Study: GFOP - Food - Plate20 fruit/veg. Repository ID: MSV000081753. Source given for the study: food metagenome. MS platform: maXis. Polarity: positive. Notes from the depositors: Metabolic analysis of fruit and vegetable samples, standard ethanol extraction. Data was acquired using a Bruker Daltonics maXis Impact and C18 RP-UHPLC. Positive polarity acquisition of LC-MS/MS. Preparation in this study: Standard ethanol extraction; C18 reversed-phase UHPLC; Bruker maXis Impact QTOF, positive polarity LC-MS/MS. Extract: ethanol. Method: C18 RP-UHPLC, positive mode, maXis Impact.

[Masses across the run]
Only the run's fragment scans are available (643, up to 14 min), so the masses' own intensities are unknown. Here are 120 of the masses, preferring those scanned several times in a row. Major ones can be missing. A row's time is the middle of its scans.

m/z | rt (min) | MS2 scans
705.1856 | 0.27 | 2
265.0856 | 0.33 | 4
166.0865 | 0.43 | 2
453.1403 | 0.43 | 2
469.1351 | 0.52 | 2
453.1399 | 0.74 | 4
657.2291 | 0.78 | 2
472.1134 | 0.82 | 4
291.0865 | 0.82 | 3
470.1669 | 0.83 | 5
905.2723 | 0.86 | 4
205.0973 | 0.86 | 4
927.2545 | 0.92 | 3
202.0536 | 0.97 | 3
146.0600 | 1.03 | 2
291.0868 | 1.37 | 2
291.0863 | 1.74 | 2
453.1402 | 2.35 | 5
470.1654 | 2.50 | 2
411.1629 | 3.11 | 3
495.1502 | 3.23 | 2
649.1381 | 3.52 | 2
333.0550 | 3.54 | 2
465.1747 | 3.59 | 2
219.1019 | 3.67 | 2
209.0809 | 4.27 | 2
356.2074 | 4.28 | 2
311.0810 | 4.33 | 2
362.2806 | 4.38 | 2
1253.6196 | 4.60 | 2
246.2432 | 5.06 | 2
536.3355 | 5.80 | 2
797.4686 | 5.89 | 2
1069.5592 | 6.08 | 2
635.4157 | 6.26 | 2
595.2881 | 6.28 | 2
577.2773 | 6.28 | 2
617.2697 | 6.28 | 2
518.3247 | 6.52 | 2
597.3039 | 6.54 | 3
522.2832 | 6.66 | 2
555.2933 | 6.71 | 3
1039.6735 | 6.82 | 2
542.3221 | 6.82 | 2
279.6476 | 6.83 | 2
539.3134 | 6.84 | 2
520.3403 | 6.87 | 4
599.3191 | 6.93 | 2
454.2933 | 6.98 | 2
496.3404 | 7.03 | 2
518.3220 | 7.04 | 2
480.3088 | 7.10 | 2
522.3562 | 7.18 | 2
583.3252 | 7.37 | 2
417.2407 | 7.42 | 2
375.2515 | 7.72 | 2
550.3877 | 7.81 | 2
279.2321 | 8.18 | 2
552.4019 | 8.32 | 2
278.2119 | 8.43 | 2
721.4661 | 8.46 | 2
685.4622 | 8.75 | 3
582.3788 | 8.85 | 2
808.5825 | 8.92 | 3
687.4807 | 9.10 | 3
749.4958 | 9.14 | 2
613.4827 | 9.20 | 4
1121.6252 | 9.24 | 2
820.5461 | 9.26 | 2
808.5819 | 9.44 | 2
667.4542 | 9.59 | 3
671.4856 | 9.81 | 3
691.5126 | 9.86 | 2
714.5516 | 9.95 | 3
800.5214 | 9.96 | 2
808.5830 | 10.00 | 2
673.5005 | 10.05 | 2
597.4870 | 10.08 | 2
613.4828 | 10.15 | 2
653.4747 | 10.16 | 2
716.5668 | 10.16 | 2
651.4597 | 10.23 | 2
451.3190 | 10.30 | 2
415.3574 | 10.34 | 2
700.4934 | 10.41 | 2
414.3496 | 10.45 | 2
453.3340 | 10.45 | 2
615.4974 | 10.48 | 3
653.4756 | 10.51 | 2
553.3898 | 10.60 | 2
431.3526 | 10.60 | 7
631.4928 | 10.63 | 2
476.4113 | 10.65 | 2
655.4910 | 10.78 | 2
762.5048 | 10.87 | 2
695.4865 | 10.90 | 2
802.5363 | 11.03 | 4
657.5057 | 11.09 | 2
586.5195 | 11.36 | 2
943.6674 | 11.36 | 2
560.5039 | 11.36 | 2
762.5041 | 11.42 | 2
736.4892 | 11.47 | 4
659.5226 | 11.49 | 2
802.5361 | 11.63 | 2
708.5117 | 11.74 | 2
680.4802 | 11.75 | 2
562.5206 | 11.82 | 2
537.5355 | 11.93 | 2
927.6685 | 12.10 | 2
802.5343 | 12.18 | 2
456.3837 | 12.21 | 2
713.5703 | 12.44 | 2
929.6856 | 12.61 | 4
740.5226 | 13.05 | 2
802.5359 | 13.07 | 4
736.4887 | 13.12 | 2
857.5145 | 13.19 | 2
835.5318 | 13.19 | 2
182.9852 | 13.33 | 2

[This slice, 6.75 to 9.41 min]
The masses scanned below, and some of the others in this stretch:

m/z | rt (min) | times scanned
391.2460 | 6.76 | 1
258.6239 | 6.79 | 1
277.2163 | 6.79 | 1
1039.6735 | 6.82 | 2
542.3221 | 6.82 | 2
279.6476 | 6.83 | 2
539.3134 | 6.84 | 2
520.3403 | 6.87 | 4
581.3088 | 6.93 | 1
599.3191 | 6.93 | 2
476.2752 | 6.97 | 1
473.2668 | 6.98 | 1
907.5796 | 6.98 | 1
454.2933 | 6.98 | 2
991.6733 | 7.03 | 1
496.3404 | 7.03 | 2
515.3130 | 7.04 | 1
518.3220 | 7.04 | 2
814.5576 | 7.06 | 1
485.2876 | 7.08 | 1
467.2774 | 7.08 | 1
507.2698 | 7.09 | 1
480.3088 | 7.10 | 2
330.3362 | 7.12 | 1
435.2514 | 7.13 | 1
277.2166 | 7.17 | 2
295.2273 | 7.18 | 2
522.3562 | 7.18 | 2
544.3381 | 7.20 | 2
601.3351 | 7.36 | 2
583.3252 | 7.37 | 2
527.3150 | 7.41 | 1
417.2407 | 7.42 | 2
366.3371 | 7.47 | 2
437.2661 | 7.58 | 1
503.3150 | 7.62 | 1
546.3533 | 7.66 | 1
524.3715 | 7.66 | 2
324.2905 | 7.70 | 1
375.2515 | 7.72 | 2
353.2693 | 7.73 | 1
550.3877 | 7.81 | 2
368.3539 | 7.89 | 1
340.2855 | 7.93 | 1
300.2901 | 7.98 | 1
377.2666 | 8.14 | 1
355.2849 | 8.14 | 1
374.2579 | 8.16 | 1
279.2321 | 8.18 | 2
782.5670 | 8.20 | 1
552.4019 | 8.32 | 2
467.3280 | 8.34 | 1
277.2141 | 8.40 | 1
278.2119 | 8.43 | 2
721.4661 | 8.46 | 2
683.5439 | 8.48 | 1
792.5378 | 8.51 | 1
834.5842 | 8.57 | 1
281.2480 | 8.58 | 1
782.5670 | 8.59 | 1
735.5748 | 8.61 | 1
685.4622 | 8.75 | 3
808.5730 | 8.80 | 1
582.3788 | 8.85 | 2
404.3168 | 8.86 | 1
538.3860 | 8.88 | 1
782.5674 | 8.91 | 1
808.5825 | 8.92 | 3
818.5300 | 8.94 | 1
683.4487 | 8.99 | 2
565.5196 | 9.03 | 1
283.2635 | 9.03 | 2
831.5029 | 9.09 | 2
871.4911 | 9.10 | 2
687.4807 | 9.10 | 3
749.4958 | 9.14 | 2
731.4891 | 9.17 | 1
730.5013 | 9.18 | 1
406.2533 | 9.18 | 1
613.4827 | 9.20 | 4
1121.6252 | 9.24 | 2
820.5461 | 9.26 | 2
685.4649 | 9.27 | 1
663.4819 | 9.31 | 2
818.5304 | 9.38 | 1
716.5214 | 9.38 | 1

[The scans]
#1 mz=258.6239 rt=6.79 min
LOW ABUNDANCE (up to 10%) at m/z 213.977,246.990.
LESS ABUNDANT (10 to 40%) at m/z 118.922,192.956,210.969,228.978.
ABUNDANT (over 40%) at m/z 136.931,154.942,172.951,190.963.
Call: Reads as inorganic or metal-containing ion.

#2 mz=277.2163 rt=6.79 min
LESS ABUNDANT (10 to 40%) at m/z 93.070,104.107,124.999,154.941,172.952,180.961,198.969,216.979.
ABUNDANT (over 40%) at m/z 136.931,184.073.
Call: Small ions: 93.070 C7H9+.

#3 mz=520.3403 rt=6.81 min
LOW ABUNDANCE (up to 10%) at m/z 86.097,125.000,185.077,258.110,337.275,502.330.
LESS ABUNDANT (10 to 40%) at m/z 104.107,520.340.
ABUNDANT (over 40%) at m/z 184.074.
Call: LPC 18:2, C26H50NO7P, [M+H]+; lysophosphatidylcholine by its class-specific fragments. Double-bond position and branching are not determined.
Assigned peaks:
  104.107: C5H14NO+
  125.000: C2H6O4P+
  184.074: C5H15NO4P+
  502.330: C26H49NO6P+ (loss of H2O)
  520.340: precursor

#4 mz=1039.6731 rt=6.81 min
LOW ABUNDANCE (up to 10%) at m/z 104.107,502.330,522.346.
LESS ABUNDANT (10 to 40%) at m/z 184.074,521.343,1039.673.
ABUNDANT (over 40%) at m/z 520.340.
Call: Comes out with scan 3, and together they fit one molecule, C26H50NO7P, as [M+H]+ there and [2M+H]+ here. The ion is then C52H101N2O14P2+.

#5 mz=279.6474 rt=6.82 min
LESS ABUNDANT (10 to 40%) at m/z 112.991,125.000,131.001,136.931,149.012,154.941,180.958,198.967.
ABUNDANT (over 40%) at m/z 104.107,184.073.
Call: Not annotated.

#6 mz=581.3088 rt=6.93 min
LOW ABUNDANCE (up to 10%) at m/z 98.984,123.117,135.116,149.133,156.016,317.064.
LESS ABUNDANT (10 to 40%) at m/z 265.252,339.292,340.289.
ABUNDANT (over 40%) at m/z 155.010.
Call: Tentatively the lipid LPI 18:1 (C27H51O12P, [M+H-H2O]+).
Assigned peaks:
  98.984: H4O4P+
  123.117: C9H15+
  135.116: C10H15+
  149.133: C11H17+
  155.010: C3H8O5P+
  265.252: C18H33O+

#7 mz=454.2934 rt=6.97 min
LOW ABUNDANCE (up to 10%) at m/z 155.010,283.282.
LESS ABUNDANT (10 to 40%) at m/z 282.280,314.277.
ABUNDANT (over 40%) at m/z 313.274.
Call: lysophosphatidylethanolamine; LPE 16:0; C21H44NO7P; [M+H]+. The spectrum gives chain length, not branching or attachment site.
Assigned peaks:
  155.010: C3H8O5P+
  282.280: C18H36NO+ (loss of C3H9O6P)
  313.274: C19H37O3+ (loss of C2H8NO4P)

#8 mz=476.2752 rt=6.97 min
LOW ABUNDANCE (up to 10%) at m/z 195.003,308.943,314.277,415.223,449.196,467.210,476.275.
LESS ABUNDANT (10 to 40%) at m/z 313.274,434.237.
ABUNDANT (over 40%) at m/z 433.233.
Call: Comes out with scan 7, and together they fit one molecule, C21H44NO7P, as [M+H]+ there and [M+Na]+ here. Tentatively the lipid LPE 16:0 (C21H44NO7P, [M+Na]+).
Assigned peaks:
  195.003: C3H9NaO6P+
  313.274: C19H37O3+ (loss of C2H7NNaO4P)
  415.223: C19H37NaO6P+ (loss of C2H7NO)
  433.233: C19H39NaO7P+ (loss of C2H5N)
  476.275: precursor

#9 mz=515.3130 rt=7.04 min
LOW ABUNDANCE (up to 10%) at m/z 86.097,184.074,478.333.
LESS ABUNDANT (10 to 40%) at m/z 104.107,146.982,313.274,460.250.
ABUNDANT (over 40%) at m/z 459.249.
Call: Neutral losses: C4H8 to 459.249. Small ions: 104.107 C5H14NO+. Formula candidates: C29H43N2O6+ 0.09.

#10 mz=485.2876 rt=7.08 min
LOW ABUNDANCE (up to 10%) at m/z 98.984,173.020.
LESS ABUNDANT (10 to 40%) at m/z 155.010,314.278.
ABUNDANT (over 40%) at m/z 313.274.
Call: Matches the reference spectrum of LPG 16:0: C22H45O9P, ion [M+H]+. The spectrum gives chain length, not branching or attachment site. Compound class: lysophosphatidylglycerol.
Assigned peaks:
  155.010: C3H8O5P+
  173.020: C3H10O6P+
  313.274: C19H37O3+ (loss of C3H9O6P)

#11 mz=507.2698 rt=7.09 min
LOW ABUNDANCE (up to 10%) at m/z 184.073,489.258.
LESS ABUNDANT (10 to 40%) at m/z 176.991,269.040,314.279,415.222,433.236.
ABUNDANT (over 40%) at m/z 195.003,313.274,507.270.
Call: Comes out with scan 10, and together they fit one molecule, C22H45O9P, as [M+H]+ there and [M+Na]+ here. Probably LPG 16:0, C22H45O9P, as [M+Na]+.
Assigned peaks:
  176.991: C3H7NaO5P+
  195.003: C3H9NaO6P+
  269.040: C6H15NaO8P+
  313.274: C19H37O3+ (loss of C3H8NaO6P)
  415.222: C19H37NaO6P+ (loss of C3H8O3)
  433.236: C21H38O7P+
  489.258: C22H43NaO8P+ (loss of H2O)
  507.270: precursor

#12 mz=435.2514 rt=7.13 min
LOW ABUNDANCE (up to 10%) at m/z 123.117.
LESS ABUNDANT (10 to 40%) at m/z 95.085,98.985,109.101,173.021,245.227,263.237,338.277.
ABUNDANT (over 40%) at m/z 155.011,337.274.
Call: Tentatively the lipid LPA 18:2 (C21H39O7P, [M+H]+).
Assigned peaks:
  95.085: C7H11+
  98.985: H4O4P+
  109.101: C8H13+
  123.117: C9H15+
  155.011: C3H8O5P+
  173.021: C3H10O6P+
  245.227: C18H29+
  263.237: C18H31O+ (loss of C3H9O6P)
  337.274: C21H37O3+ (loss of H3PO4)

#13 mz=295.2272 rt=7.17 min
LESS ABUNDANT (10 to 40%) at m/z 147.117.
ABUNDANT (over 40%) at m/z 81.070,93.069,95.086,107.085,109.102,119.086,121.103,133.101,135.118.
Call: Composition C18H31O3+; not identified further. A better scan would help confirm this.
Assigned peaks:
  81.070: C6H9+
  93.069: C7H9+
  95.086: C7H11+
  107.085: C8H11+ (loss of C10H20O3)
  109.102: C8H13+ (loss of C10H18O3)
  119.086: C9H11+ (loss of C9H20O3)
  133.101: C10H13+ (loss of C8H18O3)
  147.117: C11H15+ (loss of C7H16O3)

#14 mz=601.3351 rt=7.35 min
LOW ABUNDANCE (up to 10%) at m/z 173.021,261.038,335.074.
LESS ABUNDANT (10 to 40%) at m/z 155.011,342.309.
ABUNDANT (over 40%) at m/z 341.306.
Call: Probably LPI 18:0, C27H53O12P, as [M+H]+.
Assigned peaks:
  155.011: C3H8O5P+
  341.306: C21H41O3+

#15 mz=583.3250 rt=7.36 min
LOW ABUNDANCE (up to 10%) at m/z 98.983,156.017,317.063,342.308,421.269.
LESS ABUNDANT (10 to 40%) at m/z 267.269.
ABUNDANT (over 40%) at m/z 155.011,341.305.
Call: Probably LPI 18:0, C27H53O12P, as [M+H-H2O]+.
Assigned peaks:
  98.983: H4O4P+
  155.011: C3H8O5P+
  267.269: C18H35O+
  317.063: C9H18O10P+
  341.305: C21H41O3+

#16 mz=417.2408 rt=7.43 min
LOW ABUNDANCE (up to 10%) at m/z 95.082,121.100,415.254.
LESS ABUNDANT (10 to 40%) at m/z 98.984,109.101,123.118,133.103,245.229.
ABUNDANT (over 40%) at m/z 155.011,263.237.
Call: Small ions: 109.101 C8H13+.

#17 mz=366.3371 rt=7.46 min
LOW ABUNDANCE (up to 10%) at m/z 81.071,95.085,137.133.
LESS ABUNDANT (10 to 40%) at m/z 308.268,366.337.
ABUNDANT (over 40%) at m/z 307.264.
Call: C23H44NO2+; most likely C23H44NO2 as [M]+. No structure assigned.
Assigned peaks:
  81.071: C6H9+
  95.085: C7H11+
  307.264: C20H35O2+ (loss of C3H9N)
  366.337: precursor

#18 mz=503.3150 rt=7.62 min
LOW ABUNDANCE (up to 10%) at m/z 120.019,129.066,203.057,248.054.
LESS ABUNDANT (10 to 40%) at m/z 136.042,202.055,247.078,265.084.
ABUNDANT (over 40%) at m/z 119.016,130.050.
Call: Small ions: 130.050 C5H8NO3+, 129.066 C5H9N2O2+.

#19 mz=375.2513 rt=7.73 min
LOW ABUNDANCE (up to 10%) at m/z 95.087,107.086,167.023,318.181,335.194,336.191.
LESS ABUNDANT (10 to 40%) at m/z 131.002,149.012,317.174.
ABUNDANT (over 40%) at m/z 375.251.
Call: Composition C21H36NaO4+; not identified further. Another ion of the same compound would help confirm this.

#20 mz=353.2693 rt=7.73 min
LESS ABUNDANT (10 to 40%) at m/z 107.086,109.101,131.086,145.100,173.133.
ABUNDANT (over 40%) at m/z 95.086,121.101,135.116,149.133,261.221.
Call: Tentatively the lipid MG 18:3 (C21H36O4, [M+H]+).
Assigned peaks:
  95.086: C7H11+
  107.086: C8H11+
  109.101: C8H13+
  121.101: C9H13+
  131.086: C10H11+
  135.116: C10H15+
  145.100: C11H13+
  149.133: C11H17+
  173.133: C13H17+
  261.221: C18H29O+ (loss of C3H8O3)

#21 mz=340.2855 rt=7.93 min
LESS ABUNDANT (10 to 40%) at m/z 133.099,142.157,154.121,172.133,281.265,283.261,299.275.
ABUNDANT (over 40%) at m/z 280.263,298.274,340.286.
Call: Neutral losses: C2H2O to 298.274, C2H4O2 to 280.263. Small ions: 172.133 C9H18NO2+.

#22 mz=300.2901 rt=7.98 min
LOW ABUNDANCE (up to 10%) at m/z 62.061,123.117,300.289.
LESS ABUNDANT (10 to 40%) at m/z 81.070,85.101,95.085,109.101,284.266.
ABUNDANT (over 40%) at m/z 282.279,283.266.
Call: Likely Palmitoylethanolamide, CCCCCCCCCCCCCCCC(=O)NCCO or a close isomer (C18H37NO2, [M+H]+). Class: Organonitrogen compounds.
Assigned peaks:
  81.070: C6H9+
  85.101: C6H13+
  95.085: C7H11+
  109.101: C8H13+
  123.117: C9H15+
  282.279: C18H36NO+ (loss of H2O)
  300.289: precursor

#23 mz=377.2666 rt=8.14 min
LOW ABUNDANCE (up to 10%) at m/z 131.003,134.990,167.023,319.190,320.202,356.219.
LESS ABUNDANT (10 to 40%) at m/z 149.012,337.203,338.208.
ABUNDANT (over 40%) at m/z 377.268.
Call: Composition C21H38NaO4+; not identified further. Another ion of the same compound would help confirm this.

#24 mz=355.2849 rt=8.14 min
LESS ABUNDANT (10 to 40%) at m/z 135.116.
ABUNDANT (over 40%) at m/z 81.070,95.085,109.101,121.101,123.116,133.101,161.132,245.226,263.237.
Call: C21H39O4+; most likely C21H38O4 as [M+H]+. No structure assigned.
Assigned peaks:
  81.070: C6H9+
  95.085: C7H11+
  109.101: C8H13+
  121.101: C9H13+
  123.116: C9H15+
  133.101: C10H13+
  135.116: C10H15+
  161.132: C12H17+
  245.226: C18H29+
  263.237: C18H31O+ (loss of C3H8O3)

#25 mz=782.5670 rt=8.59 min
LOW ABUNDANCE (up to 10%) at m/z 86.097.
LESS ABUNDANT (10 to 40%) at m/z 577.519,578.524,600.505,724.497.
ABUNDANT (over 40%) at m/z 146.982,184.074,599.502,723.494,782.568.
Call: Composition C42H82NNaO8P+; not identified further. Class: Glycerophospholipids.
Assigned peaks:
  86.097: C5H12N+
  146.982: C2H5NaO4P+
  577.519: C37H69O4+
  723.494: C39H73NaO8P+ (loss of C3H9N)
  782.568: precursor

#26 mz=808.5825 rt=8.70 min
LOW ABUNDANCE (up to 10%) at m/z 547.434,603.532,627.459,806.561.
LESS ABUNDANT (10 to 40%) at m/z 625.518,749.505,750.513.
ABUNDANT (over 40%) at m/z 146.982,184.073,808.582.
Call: Formula C44H84NO8P ([M+Na]+), rings plus double bonds: 4. No structure assigned.
Assigned peaks:
  146.982: C2H5NaO4P+
  603.532: C37H72NaO4+
  808.582: precursor

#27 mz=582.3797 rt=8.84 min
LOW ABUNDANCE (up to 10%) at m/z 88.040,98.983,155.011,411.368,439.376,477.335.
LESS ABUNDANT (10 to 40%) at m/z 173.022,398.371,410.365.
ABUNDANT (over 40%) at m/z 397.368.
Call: Composition C28H57NO9P+; not identified further. Class: Glycerophospholipids.
Assigned peaks:
  88.040: C3H6NO2+
  98.983: H4O4P+
  155.011: C3H8O5P+
  173.022: C3H10O6P+
  397.368: C25H49O3+ (loss of C3H8NO6P)
  477.335: C25H50O6P+ (loss of C3H7NO3)

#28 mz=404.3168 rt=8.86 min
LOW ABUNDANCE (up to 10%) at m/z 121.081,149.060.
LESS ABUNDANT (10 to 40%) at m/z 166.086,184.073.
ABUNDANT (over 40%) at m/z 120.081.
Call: Likely Phe-C16:0, CCCCCCCCCCCCCCCC(=O)NC(Cc1ccccc1)C(=O)O or a close isomer (C25H41NO3, [M+H]+). Class: Carboxylic acids and derivatives.
Assigned peaks:
  120.081: C8H10N+
  149.060: C9H9O2+
  166.086: C9H12NO2+

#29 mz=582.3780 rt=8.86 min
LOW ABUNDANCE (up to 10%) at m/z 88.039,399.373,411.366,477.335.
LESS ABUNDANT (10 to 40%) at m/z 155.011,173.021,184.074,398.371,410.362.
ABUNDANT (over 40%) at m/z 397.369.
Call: Tentatively the lipid LPS 22:0 (C28H56NO9P, [M+H]+).
Assigned peaks:
  88.039: C3H6NO2+
  155.011: C3H8O5P+
  173.021: C3H10O6P+
  184.074: C5H15NO4P+
  397.369: C25H49O3+ (loss of C3H8NO6P)
  410.362: C25H48NO3+ (loss of C3H9O6P)
  477.335: C25H50O6P+ (loss of C3H7NO3)

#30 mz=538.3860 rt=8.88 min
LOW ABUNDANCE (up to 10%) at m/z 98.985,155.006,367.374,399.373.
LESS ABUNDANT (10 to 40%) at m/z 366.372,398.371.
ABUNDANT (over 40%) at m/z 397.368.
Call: lysophosphatidylethanolamine; LPE 22:0; C27H56NO7P; [M+H]+. The spectrum gives chain length, not branching or attachment site.
Assigned peaks:
  366.372: C24H48NO+ (loss of C3H9O6P)
  397.368: C25H49O3+ (loss of C2H8NO4P)

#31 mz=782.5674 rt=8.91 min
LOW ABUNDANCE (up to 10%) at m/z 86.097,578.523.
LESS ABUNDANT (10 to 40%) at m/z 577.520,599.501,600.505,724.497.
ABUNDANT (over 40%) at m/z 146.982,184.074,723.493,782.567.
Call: Composition C42H82NNaO8P+; not identified further. Class: Glycerophospholipids.
Assigned peaks:
  86.097: C5H12N+
  146.982: C2H5NaO4P+
  577.520: C37H69O4+
  723.493: C39H73NaO8P+ (loss of C3H9N)
  782.567: precursor

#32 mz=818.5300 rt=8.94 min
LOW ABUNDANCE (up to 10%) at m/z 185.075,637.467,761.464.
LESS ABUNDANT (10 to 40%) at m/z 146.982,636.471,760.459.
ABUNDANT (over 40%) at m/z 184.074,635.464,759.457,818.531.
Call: Best ion formula, uncertain: C44H78NNaO9P+.
Assigned peaks:
  146.982: C2H5NaO4P+
  636.471: C35H68NNaO5P+ (loss of C9H10O4)
  759.457: C41H69NaO9P+ (loss of C3H9N)
  818.531: precursor

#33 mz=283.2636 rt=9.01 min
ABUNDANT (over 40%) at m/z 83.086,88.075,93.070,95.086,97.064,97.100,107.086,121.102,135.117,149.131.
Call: Composition C18H35O2+; not identified further. May be an in-source fragment.
Assigned peaks:
  83.086: C6H11+
  93.070: C7H9+
  95.086: C7H11+ (loss of C11H24O2)
  97.064: C6H9O+ (loss of C12H26O)
  97.100: C7H13+ (loss of C11H22O2)
  107.086: C8H11+
  135.117: C10H15+

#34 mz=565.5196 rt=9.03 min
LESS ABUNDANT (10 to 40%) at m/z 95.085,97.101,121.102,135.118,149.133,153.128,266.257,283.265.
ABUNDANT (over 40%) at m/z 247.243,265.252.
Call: Composition C36H69O4+; not identified further. Class: Fatty Acyls.
Assigned peaks:
  95.085: C7H11+
  97.101: C7H13+
  121.102: C9H13+
  135.118: C10H15+
  149.133: C11H17+
  153.128: C10H17O+
  265.252: C18H33O+

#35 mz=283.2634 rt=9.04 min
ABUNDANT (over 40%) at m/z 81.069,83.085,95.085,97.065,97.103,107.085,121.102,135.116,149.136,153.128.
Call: Composition C18H35O2+; not identified further. May be an in-source fragment.
Assigned peaks:
  81.069: C6H9+
  83.085: C6H11+
  95.085: C7H11+ (loss of C11H24O2)
  97.065: C6H9O+ (loss of C12H26O)
  107.085: C8H11+
  121.102: C9H13+
  135.116: C10H15+
  153.128: C10H17O+ (loss of C8H18O)

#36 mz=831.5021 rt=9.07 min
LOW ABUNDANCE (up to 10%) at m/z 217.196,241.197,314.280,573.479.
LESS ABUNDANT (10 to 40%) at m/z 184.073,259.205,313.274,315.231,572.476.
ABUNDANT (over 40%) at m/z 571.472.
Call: Tentatively the lipid PI 34:4 (C43H75O13P, [M+H]+).
Assigned peaks:
  259.205: C18H27O+
  313.274: C19H37O3+
  315.231: C21H31O2+
  571.472: C37H63O4+

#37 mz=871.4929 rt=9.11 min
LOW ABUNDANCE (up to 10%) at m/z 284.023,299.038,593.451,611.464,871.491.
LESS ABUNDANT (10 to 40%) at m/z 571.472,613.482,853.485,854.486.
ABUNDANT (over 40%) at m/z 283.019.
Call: Probably PI 34:3;O, C43H77O14P, as [M+Na]+.
Assigned peaks:
  283.019: C6H13NaO9P+
  853.485: C43H75NaO13P+ (loss of H2O)
  871.491: precursor

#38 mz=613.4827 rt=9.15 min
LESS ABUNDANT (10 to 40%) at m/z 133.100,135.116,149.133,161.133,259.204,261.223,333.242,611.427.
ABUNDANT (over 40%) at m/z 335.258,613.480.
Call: C39H65O5+; most likely C39H64O5 as [M+H]+. No structure assigned. Class: Glycerolipids.
Assigned peaks:
  135.116: C10H15+
  149.133: C11H17+
  161.133: C12H17+
  333.242: C21H33O3+
  335.258: C21H35O3+
  613.480: precursor

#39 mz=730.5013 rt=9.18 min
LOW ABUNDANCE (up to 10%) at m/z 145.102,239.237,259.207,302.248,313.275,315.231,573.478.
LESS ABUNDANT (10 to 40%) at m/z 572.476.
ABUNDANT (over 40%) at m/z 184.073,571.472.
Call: Best ion formula, uncertain: C39H73NO9P+.
Assigned peaks:
  145.102: C11H13+
  184.073: C5H15NO4P+
  239.237: C16H31O+
  302.248: C20H32NO+
  315.231: C21H31O2+
  571.472: C37H63O4+

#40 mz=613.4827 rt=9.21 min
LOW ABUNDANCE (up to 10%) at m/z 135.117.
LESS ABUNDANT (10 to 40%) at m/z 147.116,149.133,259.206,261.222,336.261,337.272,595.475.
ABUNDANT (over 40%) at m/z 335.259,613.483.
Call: C39H65O5+; most likely C39H64O5 as [M+H]+. No structure assigned. Class: Glycerolipids.
Assigned peaks:
  135.117: C10H15+
  147.116: C11H15+
  149.133: C11H17+
  259.206: C18H27O+
  261.222: C18H29O+
  335.259: C21H35O3+
  613.483: precursor

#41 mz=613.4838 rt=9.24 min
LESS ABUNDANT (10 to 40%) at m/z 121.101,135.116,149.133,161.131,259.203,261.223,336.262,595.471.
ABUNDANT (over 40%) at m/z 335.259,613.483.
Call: C39H65O5+; most likely C39H64O5 as [M+H]+. No structure assigned. Class: Glycerolipids.
Assigned peaks:
  121.101: C9H13+
  135.116: C10H15+
  149.133: C11H17+
  335.259: C21H35O3+
  595.471: C39H63O4+ (loss of H2O)
  613.483: precursor

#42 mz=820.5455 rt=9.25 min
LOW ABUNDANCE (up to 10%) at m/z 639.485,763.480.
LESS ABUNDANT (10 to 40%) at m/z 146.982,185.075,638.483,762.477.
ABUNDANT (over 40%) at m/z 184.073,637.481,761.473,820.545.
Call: Composition C44H80NNaO9P+; not identified further. Class: Glycerophospholipids.
Assigned peaks:
  146.982: C2H5NaO4P+
  761.473: C41H71NaO9P+ (loss of C3H9N)
  820.545: precursor

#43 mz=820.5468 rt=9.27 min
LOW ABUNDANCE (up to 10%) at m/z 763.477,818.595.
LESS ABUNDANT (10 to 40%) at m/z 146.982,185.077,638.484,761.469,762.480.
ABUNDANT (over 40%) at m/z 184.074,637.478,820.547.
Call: Composition C44H80NNaO9P+; not identified further. Class: Glycerophospholipids.
Assigned peaks:
  146.982: C2H5NaO4P+
  762.480: C41H72NaO9P+•
  820.547: precursor

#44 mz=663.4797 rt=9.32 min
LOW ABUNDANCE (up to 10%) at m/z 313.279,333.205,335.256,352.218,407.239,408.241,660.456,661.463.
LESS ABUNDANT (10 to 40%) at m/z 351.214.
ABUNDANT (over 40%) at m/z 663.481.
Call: C37H68NaO8+; most likely C37H68O8 as [M+Na]+. No structure assigned.

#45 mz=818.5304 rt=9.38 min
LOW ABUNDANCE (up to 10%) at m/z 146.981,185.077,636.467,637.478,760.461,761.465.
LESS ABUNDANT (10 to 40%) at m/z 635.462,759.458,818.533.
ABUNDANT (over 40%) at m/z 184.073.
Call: Best ion formula, uncertain: C44H78NNaO9P+.
Assigned peaks:
  759.458: C41H69NaO9P+ (loss of C3H9N)
  818.533: precursor

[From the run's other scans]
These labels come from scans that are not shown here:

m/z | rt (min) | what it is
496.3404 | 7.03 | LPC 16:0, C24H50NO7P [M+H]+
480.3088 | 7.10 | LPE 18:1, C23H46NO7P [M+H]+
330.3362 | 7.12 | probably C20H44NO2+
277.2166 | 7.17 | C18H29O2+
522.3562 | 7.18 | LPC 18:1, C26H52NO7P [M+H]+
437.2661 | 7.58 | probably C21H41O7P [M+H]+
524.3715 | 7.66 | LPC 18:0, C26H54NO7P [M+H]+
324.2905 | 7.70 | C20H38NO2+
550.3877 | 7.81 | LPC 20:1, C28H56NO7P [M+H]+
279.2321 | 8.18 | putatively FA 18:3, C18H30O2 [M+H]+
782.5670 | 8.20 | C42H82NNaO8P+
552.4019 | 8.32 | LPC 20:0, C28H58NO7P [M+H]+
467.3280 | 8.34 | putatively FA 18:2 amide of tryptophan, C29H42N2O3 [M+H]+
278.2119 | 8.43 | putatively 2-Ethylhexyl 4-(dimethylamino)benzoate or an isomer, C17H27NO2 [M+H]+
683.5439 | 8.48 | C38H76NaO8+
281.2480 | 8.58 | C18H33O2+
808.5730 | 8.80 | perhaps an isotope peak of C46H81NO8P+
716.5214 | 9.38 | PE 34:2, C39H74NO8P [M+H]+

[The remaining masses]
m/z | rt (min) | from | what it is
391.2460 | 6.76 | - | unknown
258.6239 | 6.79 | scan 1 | probably an inorganic or metal-containing ion
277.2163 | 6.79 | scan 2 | unknown
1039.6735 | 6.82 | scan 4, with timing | probably [2M+H]+ of the molecule that gives 520.3403 (LPC 18:2)
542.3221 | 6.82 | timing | probably [M+Na]+ of the molecule that gives 520.3403 (LPC 18:2)
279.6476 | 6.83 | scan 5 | unknown
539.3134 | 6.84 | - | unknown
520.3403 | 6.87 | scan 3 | LPC 18:2, C26H50NO7P [M+H]+
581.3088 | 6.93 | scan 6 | tentatively LPI 18:1, C27H51O12P [M+H-H2O]+
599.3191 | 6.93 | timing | probably [M+H]+ of the molecule that gives 581.3088 (tentatively LPI 18:1)
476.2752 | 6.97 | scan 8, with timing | probably [M+Na]+ of the molecule that gives 454.2933 (LPE 16:0)
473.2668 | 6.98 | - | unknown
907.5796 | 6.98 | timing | probably [2M+H]+ of the molecule that gives 454.2933 (LPE 16:0)
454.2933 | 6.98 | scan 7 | LPE 16:0, C21H44NO7P [M+H]+
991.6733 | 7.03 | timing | probably [2M+H]+ of the molecule that gives 496.3404 (LPC 16:0)
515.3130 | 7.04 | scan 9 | unknown
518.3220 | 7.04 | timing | probably [M+Na]+ of the molecule that gives 496.3404 (LPC 16:0)
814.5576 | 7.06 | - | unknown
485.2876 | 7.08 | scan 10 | putatively LPG 16:0, C22H45O9P [M+H]+
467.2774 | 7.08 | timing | probably [M+H-H2O]+ of the molecule that gives 485.2876 (putatively LPG 16:0)
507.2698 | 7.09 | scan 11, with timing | probably [M+Na]+ of the molecule that gives 485.2876 (putatively LPG 16:0)
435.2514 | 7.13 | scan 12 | tentatively LPA 18:2, C21H39O7P [M+H]+
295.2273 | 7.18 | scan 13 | probably C18H31O3+
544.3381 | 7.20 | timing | probably [M+Na]+ of the molecule that gives 522.3562 (LPC 18:1)
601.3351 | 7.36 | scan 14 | likely LPI 18:0, C27H53O12P [M+H]+
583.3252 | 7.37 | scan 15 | likely LPI 18:0, C27H53O12P [M+H-H2O]+
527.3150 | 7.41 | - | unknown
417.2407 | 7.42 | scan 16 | unknown
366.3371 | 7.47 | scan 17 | probably C23H44NO2 [M]+
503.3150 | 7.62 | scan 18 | unknown
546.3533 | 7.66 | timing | probably [M+Na]+ of the molecule that gives 524.3715 (LPC 18:0)
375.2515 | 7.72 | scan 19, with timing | probably [M+Na]+ of the molecule that gives 353.2693 (tentatively MG 18:3)
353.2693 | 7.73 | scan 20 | tentatively MG 18:3, C21H36O4 [M+H]+
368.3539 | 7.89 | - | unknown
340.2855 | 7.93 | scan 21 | unknown
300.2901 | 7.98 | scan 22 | likely Palmitoylethanolamide or an isomer, C18H37NO2 [M+H]+
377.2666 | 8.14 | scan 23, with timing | probably [M+Na]+ of the molecule that gives 355.2849 (C21H38O4)
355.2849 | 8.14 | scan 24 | probably C21H38O4 [M+H]+
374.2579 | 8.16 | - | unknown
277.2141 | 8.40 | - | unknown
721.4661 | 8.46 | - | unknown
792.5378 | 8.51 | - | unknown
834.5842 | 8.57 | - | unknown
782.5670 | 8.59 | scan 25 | C42H82NNaO8P+
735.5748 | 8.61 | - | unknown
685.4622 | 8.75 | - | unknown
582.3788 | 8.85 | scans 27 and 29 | tentatively LPS 22:0, C28H56NO9P [M+H]+
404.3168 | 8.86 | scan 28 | likely Phe-C16:0 or an isomer, C25H41NO3 [M+H]+
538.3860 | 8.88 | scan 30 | LPE 22:0, C27H56NO7P [M+H]+
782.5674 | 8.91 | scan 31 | C42H82NNaO8P+
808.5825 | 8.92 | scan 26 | probably C44H84NO8P [M+Na]+
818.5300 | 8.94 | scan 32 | tentatively C44H78NNaO9P+
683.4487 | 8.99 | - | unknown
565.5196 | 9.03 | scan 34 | C36H69O4+
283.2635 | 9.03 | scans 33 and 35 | C18H35O2+
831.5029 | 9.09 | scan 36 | tentatively PI 34:4, C43H75O13P [M+H]+
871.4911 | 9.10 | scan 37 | likely PI 34:3;O, C43H77O14P [M+Na]+
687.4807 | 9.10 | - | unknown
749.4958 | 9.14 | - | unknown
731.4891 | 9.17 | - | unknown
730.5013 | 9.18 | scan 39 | tentatively C39H73NO9P+
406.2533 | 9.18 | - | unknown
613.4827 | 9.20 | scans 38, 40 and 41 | probably C39H64O5 [M+H]+
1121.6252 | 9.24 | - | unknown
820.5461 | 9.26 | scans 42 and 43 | C44H80NNaO9P+
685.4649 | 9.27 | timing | probably [M+2Na-H]+ of the molecule that gives 663.4819 (C37H68O8)
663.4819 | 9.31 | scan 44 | probably C37H68O8 [M+Na]+
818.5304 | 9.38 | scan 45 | tentatively C44H78NNaO9P+

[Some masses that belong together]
- At 6.87 min, 3 masses probably come from one molecule, LPC 18:2 (C26H50NO7P): 520.3403 [M+H]+, 542.3221 [M+Na]+ and 1039.6735 [2M+H]+.
- At 6.93 min, 2 masses probably come from one molecule, tentatively LPI 18:1 (C27H51O12P): 581.3088 [M+H-H2O]+ and 599.3191 [M+H]+.
- At 6.98 min, 3 masses probably come from one molecule, LPE 16:0 (C21H44NO7P): 454.2933 [M+H]+, 476.2752 [M+Na]+ and 907.5796 [2M+H]+.
- At 7.03 min, 3 masses probably come from one molecule, LPC 16:0 (C24H50NO7P): 496.3404 [M+H]+, 518.3220 [M+Na]+ and 991.6733 [2M+H]+.
- At 7.08 min, 3 masses probably come from one molecule, putatively LPG 16:0 (C22H45O9P): 485.2876 [M+H]+, 507.2698 [M+Na]+ and 467.2774 [M+H-H2O]+.
- At 7.18 min, 2 masses probably come from one molecule, LPC 18:1 (C26H52NO7P): 522.3562 [M+H]+ and 544.3381 [M+Na]+.
- At 7.66 min, 2 masses probably come from one molecule, LPC 18:0 (C26H54NO7P): 524.3715 [M+H]+ and 546.3533 [M+Na]+.
- At 7.73 min, 2 masses probably come from one molecule, tentatively MG 18:3 (C21H36O4): 353.2693 [M+H]+ and 375.2515 [M+Na]+.
- At 8.14 min, 2 masses probably come from one molecule, C21H38O4: 355.2849 [M+H]+ and 377.2666 [M+Na]+.
- At 9.31 min, 2 masses probably come from one molecule, C37H68O8: 663.4819 [M+Na]+ and 685.4649 [M+2Na-H]+.